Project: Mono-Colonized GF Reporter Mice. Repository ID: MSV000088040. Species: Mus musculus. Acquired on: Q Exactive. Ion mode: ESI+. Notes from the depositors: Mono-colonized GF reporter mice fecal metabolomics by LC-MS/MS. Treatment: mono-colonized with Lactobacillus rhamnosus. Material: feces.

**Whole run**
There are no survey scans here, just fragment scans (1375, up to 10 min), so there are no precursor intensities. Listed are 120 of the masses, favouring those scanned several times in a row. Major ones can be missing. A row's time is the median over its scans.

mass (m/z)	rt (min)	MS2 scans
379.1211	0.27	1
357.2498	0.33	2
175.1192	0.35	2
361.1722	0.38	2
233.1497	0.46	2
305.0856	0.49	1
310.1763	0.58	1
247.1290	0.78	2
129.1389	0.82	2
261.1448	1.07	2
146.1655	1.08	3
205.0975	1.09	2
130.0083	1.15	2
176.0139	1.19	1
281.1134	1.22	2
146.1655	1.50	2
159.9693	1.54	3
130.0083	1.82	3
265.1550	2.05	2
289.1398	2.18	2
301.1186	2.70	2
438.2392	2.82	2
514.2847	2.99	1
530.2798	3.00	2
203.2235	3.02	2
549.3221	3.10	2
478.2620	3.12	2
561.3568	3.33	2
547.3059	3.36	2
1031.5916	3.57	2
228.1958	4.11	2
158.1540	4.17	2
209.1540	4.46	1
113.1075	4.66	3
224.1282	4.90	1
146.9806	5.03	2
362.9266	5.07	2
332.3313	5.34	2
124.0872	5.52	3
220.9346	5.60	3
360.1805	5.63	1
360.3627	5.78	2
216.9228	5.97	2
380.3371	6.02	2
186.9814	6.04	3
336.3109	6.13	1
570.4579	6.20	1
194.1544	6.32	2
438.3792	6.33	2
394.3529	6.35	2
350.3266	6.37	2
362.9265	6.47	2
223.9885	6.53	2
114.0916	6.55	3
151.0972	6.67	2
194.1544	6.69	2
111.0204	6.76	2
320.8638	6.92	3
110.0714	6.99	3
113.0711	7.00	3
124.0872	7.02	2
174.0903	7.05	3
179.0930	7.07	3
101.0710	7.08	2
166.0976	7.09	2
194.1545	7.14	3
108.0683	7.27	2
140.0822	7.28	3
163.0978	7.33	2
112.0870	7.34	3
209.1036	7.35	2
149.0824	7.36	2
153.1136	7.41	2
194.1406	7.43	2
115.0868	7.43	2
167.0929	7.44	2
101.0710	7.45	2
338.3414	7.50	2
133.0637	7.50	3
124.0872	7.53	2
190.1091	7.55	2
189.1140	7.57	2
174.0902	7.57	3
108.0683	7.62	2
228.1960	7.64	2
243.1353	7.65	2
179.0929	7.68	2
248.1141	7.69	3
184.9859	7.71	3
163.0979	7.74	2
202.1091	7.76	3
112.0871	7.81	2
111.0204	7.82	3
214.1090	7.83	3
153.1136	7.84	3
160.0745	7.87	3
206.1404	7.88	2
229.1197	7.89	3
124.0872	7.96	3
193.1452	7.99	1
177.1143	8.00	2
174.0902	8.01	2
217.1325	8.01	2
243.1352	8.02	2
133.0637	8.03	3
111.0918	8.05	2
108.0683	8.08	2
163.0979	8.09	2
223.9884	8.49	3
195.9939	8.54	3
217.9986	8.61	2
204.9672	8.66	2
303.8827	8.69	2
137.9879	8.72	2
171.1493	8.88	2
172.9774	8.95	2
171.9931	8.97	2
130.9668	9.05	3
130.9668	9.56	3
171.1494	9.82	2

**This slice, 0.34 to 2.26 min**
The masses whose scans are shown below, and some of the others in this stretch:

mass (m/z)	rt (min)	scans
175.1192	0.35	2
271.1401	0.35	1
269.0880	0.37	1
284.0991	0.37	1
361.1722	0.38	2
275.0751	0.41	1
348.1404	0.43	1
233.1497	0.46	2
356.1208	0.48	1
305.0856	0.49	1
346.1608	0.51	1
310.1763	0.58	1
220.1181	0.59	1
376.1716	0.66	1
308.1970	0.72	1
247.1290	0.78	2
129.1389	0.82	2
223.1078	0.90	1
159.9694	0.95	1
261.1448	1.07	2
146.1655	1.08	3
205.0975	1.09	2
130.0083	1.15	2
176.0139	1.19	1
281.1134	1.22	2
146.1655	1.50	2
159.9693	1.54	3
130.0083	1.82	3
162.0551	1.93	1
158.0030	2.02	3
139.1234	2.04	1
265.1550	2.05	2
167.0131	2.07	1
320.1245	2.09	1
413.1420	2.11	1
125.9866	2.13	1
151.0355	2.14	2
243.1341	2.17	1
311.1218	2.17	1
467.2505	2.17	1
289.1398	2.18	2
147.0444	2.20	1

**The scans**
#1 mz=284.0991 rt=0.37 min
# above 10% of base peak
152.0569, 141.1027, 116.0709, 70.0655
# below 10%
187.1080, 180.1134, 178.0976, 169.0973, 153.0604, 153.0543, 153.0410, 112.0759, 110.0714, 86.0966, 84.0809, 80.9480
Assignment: C10H14N5O5+; most likely C10H13N5O5 as [M+H]+. No structure assigned. Estimated probability 0.93.
Peak assignments:
- 70.0655 C4H8N+
- 84.0809 C5H10N+
- 110.0714 C5H8N3+
- 116.0709 C5H10NO2+
- 141.1027 C7H13N2O+
- 152.0569 C5H6N5O+
- 169.0973 C8H13N2O2+
Ranked candidates for C10H13N5O5 [M+H]+:
- Guanosine, Nc1nc2c(ncn2C2OC(CO)C(O)C2O)c(=O)[nH]1: 0.17
- Crotonoside, Nc1nc(O)nc2c1ncn2C1OC(CO)C(O)C1O: 0.04
- not listed: 0.79

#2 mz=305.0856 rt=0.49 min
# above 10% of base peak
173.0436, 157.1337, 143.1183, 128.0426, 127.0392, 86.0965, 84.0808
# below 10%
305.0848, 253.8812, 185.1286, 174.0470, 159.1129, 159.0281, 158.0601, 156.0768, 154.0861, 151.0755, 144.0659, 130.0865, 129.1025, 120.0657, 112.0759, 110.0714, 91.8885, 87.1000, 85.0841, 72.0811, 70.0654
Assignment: C11H14N4NaO5+; most likely C11H14N4O5 as [M+Na]+. No structure assigned. Estimated probability 0.90.
Peak assignments:
- 70.0654 C4H8N+
- 72.0811 C4H10N+
- 84.0808 C5H10N+
- 86.0965 C5H12N+
- 110.0714 C5H8N3+
- 120.0657 C4H10NO3+
- 127.0392 C6H7O3+
- 130.0865 C6H12NO2+
- 151.0755 C9H11O2+
- 156.0768 C6H10N3O2+
- 158.0601 C10H8NO+
- 159.0281 C5H4N4NaO+
- 173.0436 C6H6N4NaO+
- 305.0848 C11H14N4NaO5+ precursor
Ranked candidates for C11H14N4O5 [M+Na]+:
- 1-Methylinosine, Cn1cnc2c(ncn2C2OC(CO)C(O)C2O)c1=O: 0.08
- 6-O-methylinosine, COc1ncnc2c1ncn2C1OC(CO)C(O)C1O: 0.06
- not listed: 0.86

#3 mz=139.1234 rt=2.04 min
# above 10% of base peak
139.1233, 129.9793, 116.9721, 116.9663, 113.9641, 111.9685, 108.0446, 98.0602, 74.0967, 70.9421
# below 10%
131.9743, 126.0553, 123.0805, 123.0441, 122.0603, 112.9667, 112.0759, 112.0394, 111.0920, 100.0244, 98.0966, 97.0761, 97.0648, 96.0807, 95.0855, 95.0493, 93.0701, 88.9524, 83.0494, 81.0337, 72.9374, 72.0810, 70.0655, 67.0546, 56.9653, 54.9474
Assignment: Tentative composition C8H15N2+. This spectrum alone may not be enough to confirm it. Some main peaks are unassigned, so the spectrum may be mixed.

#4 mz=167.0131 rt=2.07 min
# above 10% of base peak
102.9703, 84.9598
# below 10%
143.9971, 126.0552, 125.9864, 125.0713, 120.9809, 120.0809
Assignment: Likely inorganic or metal-containing ion. Estimated probability 0.80.

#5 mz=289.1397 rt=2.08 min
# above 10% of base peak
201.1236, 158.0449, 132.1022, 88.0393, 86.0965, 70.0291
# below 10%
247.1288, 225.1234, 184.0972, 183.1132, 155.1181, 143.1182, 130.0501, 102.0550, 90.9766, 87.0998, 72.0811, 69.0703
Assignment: C12H21N2O6+; most likely C12H20N2O6 as [M+H]+. No structure assigned. Estimated probability 0.99. Class: Carboxylic acids and derivatives.
Peak assignments:
- 70.0291 C3H4NO+
- 72.0811 C4H10N+
- 86.0965 C5H12N+
- 88.0393 C3H6NO2+
- 130.0501 C5H8NO3+
- 132.1022 C6H14NO2+
- 143.1182 C7H15N2O+
- 155.1181 C8H15N2O+
- 158.0449 C6H8NO4+
- 201.1236 C9H17N2O3+ loss of C3H4O3
- 247.1288 C10H19N2O5+ loss of C2H2O

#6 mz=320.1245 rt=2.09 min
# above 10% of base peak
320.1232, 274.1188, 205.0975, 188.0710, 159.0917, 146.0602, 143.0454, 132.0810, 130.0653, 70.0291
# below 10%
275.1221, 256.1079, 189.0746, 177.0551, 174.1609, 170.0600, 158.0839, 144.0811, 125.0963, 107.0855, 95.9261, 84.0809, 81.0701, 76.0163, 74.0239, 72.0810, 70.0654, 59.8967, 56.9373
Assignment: Tentatively NC(CC(=O)NC(Cc1c[nH]c2ccccc12)C(=O)O)C(=O)O or a related isomer (C15H17N3O5, [M+H]+). Estimated probability 0.52.
Peak assignments:
- 70.0291 C3H4NO+
- 70.0654 C4H8N+
- 74.0239 C2H4NO2+
- 84.0809 C5H10N+
- 125.0963 C8H13O+
- 130.0653 C9H8N+
- 132.0810 C9H10N+
- 143.0454 C5H7N2O3+
- 146.0602 C9H8NO+
- 159.0917 C10H11N2+
- 170.0600 C11H8NO+
- 177.0551 C10H9O3+
- 188.0710 C11H10NO2+
- 205.0975 C11H13N2O2+
- 256.1079 C14H14N3O2+ loss of CH2O2 + H2O
- 274.1188 C14H16N3O3+ loss of CH2O2
- 320.1232 C15H18N3O5+ precursor
Ranked candidates for C15H17N3O5 [M+H]+:
- NC(CC(=O)NC(Cc1c[nH]c2ccccc12)C(=O)O)C(=O)O: 0.40
- aspartyltryptophan, NC(CC(=O)O)C(=O)NC(Cc1c[nH]c2ccccc12)C(=O)O: 0.21
- not listed: 0.39

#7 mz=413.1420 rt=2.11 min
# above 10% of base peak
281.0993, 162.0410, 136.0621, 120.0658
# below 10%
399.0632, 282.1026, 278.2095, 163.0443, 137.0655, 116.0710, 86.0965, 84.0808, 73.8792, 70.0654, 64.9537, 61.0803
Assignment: [M+H]+, C15H20N6O8, OC1C(O)C(CO)OC1n1cnc2c(NC(=O)NC(C(=O)O)C(C)O)ncnc21, N6-Threonylcarbamoyladenosine [level 2].
Peak assignments:
- 120.0658 C4H10NO3+ from *NC(C(=O)O)C(C)O
- 136.0621 C5H6N5+ protonated adenine
- 162.0410 C6H4N5O+
- 281.0993 C10H13N6O4+ from *n1cnc2c(NC(=O)NC(C(=O)O)C(C)O)ncnc21

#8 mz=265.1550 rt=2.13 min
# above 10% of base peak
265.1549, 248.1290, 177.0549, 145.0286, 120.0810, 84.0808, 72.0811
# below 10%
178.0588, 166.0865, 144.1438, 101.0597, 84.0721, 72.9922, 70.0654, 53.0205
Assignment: Best structure, with high confidence: Feruloylputrescine, COc1cc(C=CC(=O)NCCCCN)ccc1O (C14H20N2O3, [M+H]+). Estimated probability 0.91.
Peak assignments:
- 70.0654 C4H8N+
- 72.0811 C4H10N+ from *CCCCN
- 72.9922 C2HO3+
- 84.0808 C5H10N+
- 101.0597 C5H9O2+
- 120.0810 C8H10N+
- 145.0286 C9H5O2+
- 166.0865 C9H12NO2+ loss of C5H9NO
- 177.0549 C10H9O3+ feruloyl acylium
- 248.1290 C14H18NO3+ loss of NH3
- 265.1549 C14H21N2O3+ precursor
Ranked candidates for C14H20N2O3 [M+H]+:
- Feruloylputrescine, COc1cc(C=CC(=O)NCCCCN)ccc1O: 0.91
- not listed: 0.09

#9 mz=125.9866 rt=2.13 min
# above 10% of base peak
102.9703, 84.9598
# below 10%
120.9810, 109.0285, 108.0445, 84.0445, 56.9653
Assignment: Reads as calcium adduct ion (CaC3H4NO2+). Estimated probability 0.65.

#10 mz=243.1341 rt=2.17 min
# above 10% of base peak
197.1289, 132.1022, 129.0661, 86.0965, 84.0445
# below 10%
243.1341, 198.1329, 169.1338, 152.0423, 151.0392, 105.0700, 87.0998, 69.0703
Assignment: C11H19N2O4+; most likely C11H18N2O4 as [M+H]+. No structure assigned. Estimated probability 0.82. Class: Carboxylic acids and derivatives.
Peak assignments:
- 84.0445 C4H6NO+
- 86.0965 C5H12N+
- 129.0661 C5H9N2O2+
- 132.1022 C6H14NO2+
- 151.0392 C8H7O3+
- 197.1289 C10H17N2O2+ loss of CH2O2
- 243.1341 C11H19N2O4+ precursor
Ranked candidates for C11H18N2O4 [M+H]+:
- 3-(5-butan-2-yl-3,6-dioxopiperazin-2-yl)propanoic acid, CCC(C)C1NC(=O)C(CCC(=O)O)NC1=O: 0.07
- PyroglutamylIsoleucine, CCC(C)C(NC(=O)C1CCC(=O)N1)C(=O)O: 0.06
- Pyroglutamylleucine, CC(C)CC(NC(=O)C1CCC(=O)N1)C(=O)O: 0.05
- not listed: 0.82

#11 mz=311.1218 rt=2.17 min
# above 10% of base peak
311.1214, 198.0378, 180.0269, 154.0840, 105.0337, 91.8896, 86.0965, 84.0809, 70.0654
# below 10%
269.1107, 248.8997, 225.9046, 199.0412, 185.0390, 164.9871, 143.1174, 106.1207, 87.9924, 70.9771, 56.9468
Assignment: Appears at about the same time as scan 5, and together they fit one molecule, C12H20N2O6, as [M+H]+ there and [M+Na]+ here. So this ion is probably C12H20N2NaO6+.
Peak assignments:
- 70.0654 C4H8N+
- 84.0809 C5H10N+
- 86.0965 C5H12N+
- 105.0337 C7H5O+
- 143.1174 C7H15N2O+
- 154.0840 C6H13NNaO2+
- 180.0269 C6H7NNaO4+
- 198.0378 C6H9NNaO5+
- 269.1107 C10H18N2NaO5+ loss of C2H2O
- 311.1214 C12H20N2NaO6+ precursor

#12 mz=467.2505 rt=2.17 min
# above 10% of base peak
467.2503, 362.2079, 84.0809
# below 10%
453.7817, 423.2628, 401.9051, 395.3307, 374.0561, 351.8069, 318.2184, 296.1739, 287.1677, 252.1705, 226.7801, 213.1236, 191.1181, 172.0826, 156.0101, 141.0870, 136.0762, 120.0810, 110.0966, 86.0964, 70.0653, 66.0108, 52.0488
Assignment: Tentative composition C22H35N4O7+. This scan alone may not settle the call. Estimated probability 0.72.
Peak assignments:
- 66.0108 C4H2O+•
- 70.0653 C4H8N+
- 84.0809 C5H10N+
- 86.0964 C5H12N+
- 110.0966 C7H12N+
- 120.0810 C8H10N+
- 136.0762 C8H10NO+
- 191.1181 C11H15N2O+
- 213.1236 C10H17N2O3+
- 252.1705 C13H22N3O2+
- 287.1677 C21H21N+•
- 296.1739 C15H24N2O4+•
- 318.2184 C18H28N3O2+
- 362.2079 C19H28N3O4+
- 467.2503 C22H35N4O7+ precursor

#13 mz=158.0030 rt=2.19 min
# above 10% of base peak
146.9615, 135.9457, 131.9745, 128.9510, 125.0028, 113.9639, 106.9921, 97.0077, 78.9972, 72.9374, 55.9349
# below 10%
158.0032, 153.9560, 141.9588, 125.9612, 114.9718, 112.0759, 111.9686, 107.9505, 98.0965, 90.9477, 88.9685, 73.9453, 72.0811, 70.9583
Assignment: Reads as iron adduct ion (FeC5H10O2+). This scan alone may not settle the call. Estimated probability 0.95.

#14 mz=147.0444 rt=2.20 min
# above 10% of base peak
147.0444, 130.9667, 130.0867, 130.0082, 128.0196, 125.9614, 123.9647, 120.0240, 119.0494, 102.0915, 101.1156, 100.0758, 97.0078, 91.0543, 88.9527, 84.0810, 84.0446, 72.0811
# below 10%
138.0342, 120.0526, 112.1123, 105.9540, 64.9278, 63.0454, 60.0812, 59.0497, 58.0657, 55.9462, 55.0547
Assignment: Precursor loses CO to 119.0494. By mass alone: 100.0758 C5H10NO+, 91.0543 C7H7+, 84.0810 C5H10N+, 84.0446 C4H6NO+, 72.0811 C4H10N+, 58.0657 C3H8N+. Commonly read as 91.0543 (benzyl or tropylium), 84.0810 (lysine or pipecolate immonium), though other structures fit.

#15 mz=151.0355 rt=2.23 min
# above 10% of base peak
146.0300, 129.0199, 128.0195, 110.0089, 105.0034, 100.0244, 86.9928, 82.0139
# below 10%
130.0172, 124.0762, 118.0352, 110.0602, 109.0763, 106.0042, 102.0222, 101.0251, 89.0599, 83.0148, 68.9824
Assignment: Reads as magnesium adduct ion (MgC5H7N2O2+). Estimated probability 0.79.

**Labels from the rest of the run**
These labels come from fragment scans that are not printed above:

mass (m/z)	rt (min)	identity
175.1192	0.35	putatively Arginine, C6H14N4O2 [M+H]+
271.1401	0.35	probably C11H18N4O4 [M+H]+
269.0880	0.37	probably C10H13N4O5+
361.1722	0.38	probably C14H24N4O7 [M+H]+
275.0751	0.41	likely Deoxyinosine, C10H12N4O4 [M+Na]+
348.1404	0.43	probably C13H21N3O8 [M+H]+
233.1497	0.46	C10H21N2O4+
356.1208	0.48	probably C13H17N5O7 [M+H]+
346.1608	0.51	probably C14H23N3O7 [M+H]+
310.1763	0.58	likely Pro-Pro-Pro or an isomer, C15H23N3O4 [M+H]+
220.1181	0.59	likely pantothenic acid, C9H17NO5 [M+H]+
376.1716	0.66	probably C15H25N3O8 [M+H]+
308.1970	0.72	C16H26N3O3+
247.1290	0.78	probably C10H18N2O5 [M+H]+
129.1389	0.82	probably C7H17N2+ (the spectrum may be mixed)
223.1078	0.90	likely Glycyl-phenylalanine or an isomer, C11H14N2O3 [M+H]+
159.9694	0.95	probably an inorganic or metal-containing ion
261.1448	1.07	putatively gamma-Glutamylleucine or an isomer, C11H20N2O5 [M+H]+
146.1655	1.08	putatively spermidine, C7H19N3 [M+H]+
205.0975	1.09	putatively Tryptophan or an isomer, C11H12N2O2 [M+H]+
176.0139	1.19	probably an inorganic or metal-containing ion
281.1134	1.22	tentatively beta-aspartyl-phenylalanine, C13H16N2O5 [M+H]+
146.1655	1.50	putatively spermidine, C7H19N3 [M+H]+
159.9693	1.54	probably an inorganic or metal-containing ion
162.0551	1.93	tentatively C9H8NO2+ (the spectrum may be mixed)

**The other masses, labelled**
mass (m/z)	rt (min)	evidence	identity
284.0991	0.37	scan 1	probably C10H13N5O5 [M+H]+
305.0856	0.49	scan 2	probably C11H14N4O5 [M+Na]+
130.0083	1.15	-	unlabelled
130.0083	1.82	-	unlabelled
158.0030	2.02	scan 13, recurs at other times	probably an iron adduct ion (perhaps background, or a peak's tail)
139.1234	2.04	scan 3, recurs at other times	tentatively C8H15N2+ (the spectrum may be mixed) (perhaps background, or a peak's tail)
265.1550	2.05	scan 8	Feruloylputrescine, C14H20N2O3 [M+H]+
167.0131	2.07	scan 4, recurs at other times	probably an inorganic or metal-containing ion (perhaps background, or a peak's tail)
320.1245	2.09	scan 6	tentatively NC(CC(=O)NC(Cc1c[nH]c2ccccc12)C(=O)O)C(=O)O or an isomer, C15H17N3O5 [M+H]+
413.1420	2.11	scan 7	putatively N6-Threonylcarbamoyladenosine, C15H20N6O8 [M+H]+
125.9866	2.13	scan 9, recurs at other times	probably a calcium adduct ion (perhaps background, or a peak's tail)
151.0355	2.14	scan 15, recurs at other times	probably a magnesium adduct ion (perhaps background, or a peak's tail)
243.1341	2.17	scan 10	probably C11H18N2O4 [M+H]+
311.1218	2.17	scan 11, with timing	probably [M+Na]+ of the molecule that gives 289.1398 (C12H20N2O6)
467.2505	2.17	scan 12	tentatively C22H35N4O7+
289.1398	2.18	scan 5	probably C12H20N2O6 [M+H]+
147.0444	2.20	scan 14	unlabelled

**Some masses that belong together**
- At 2.18 min, 2 masses probably come from one molecule, C12H20N2O6: 289.1398 [M+H]+ and 311.1218 [M+Na]+.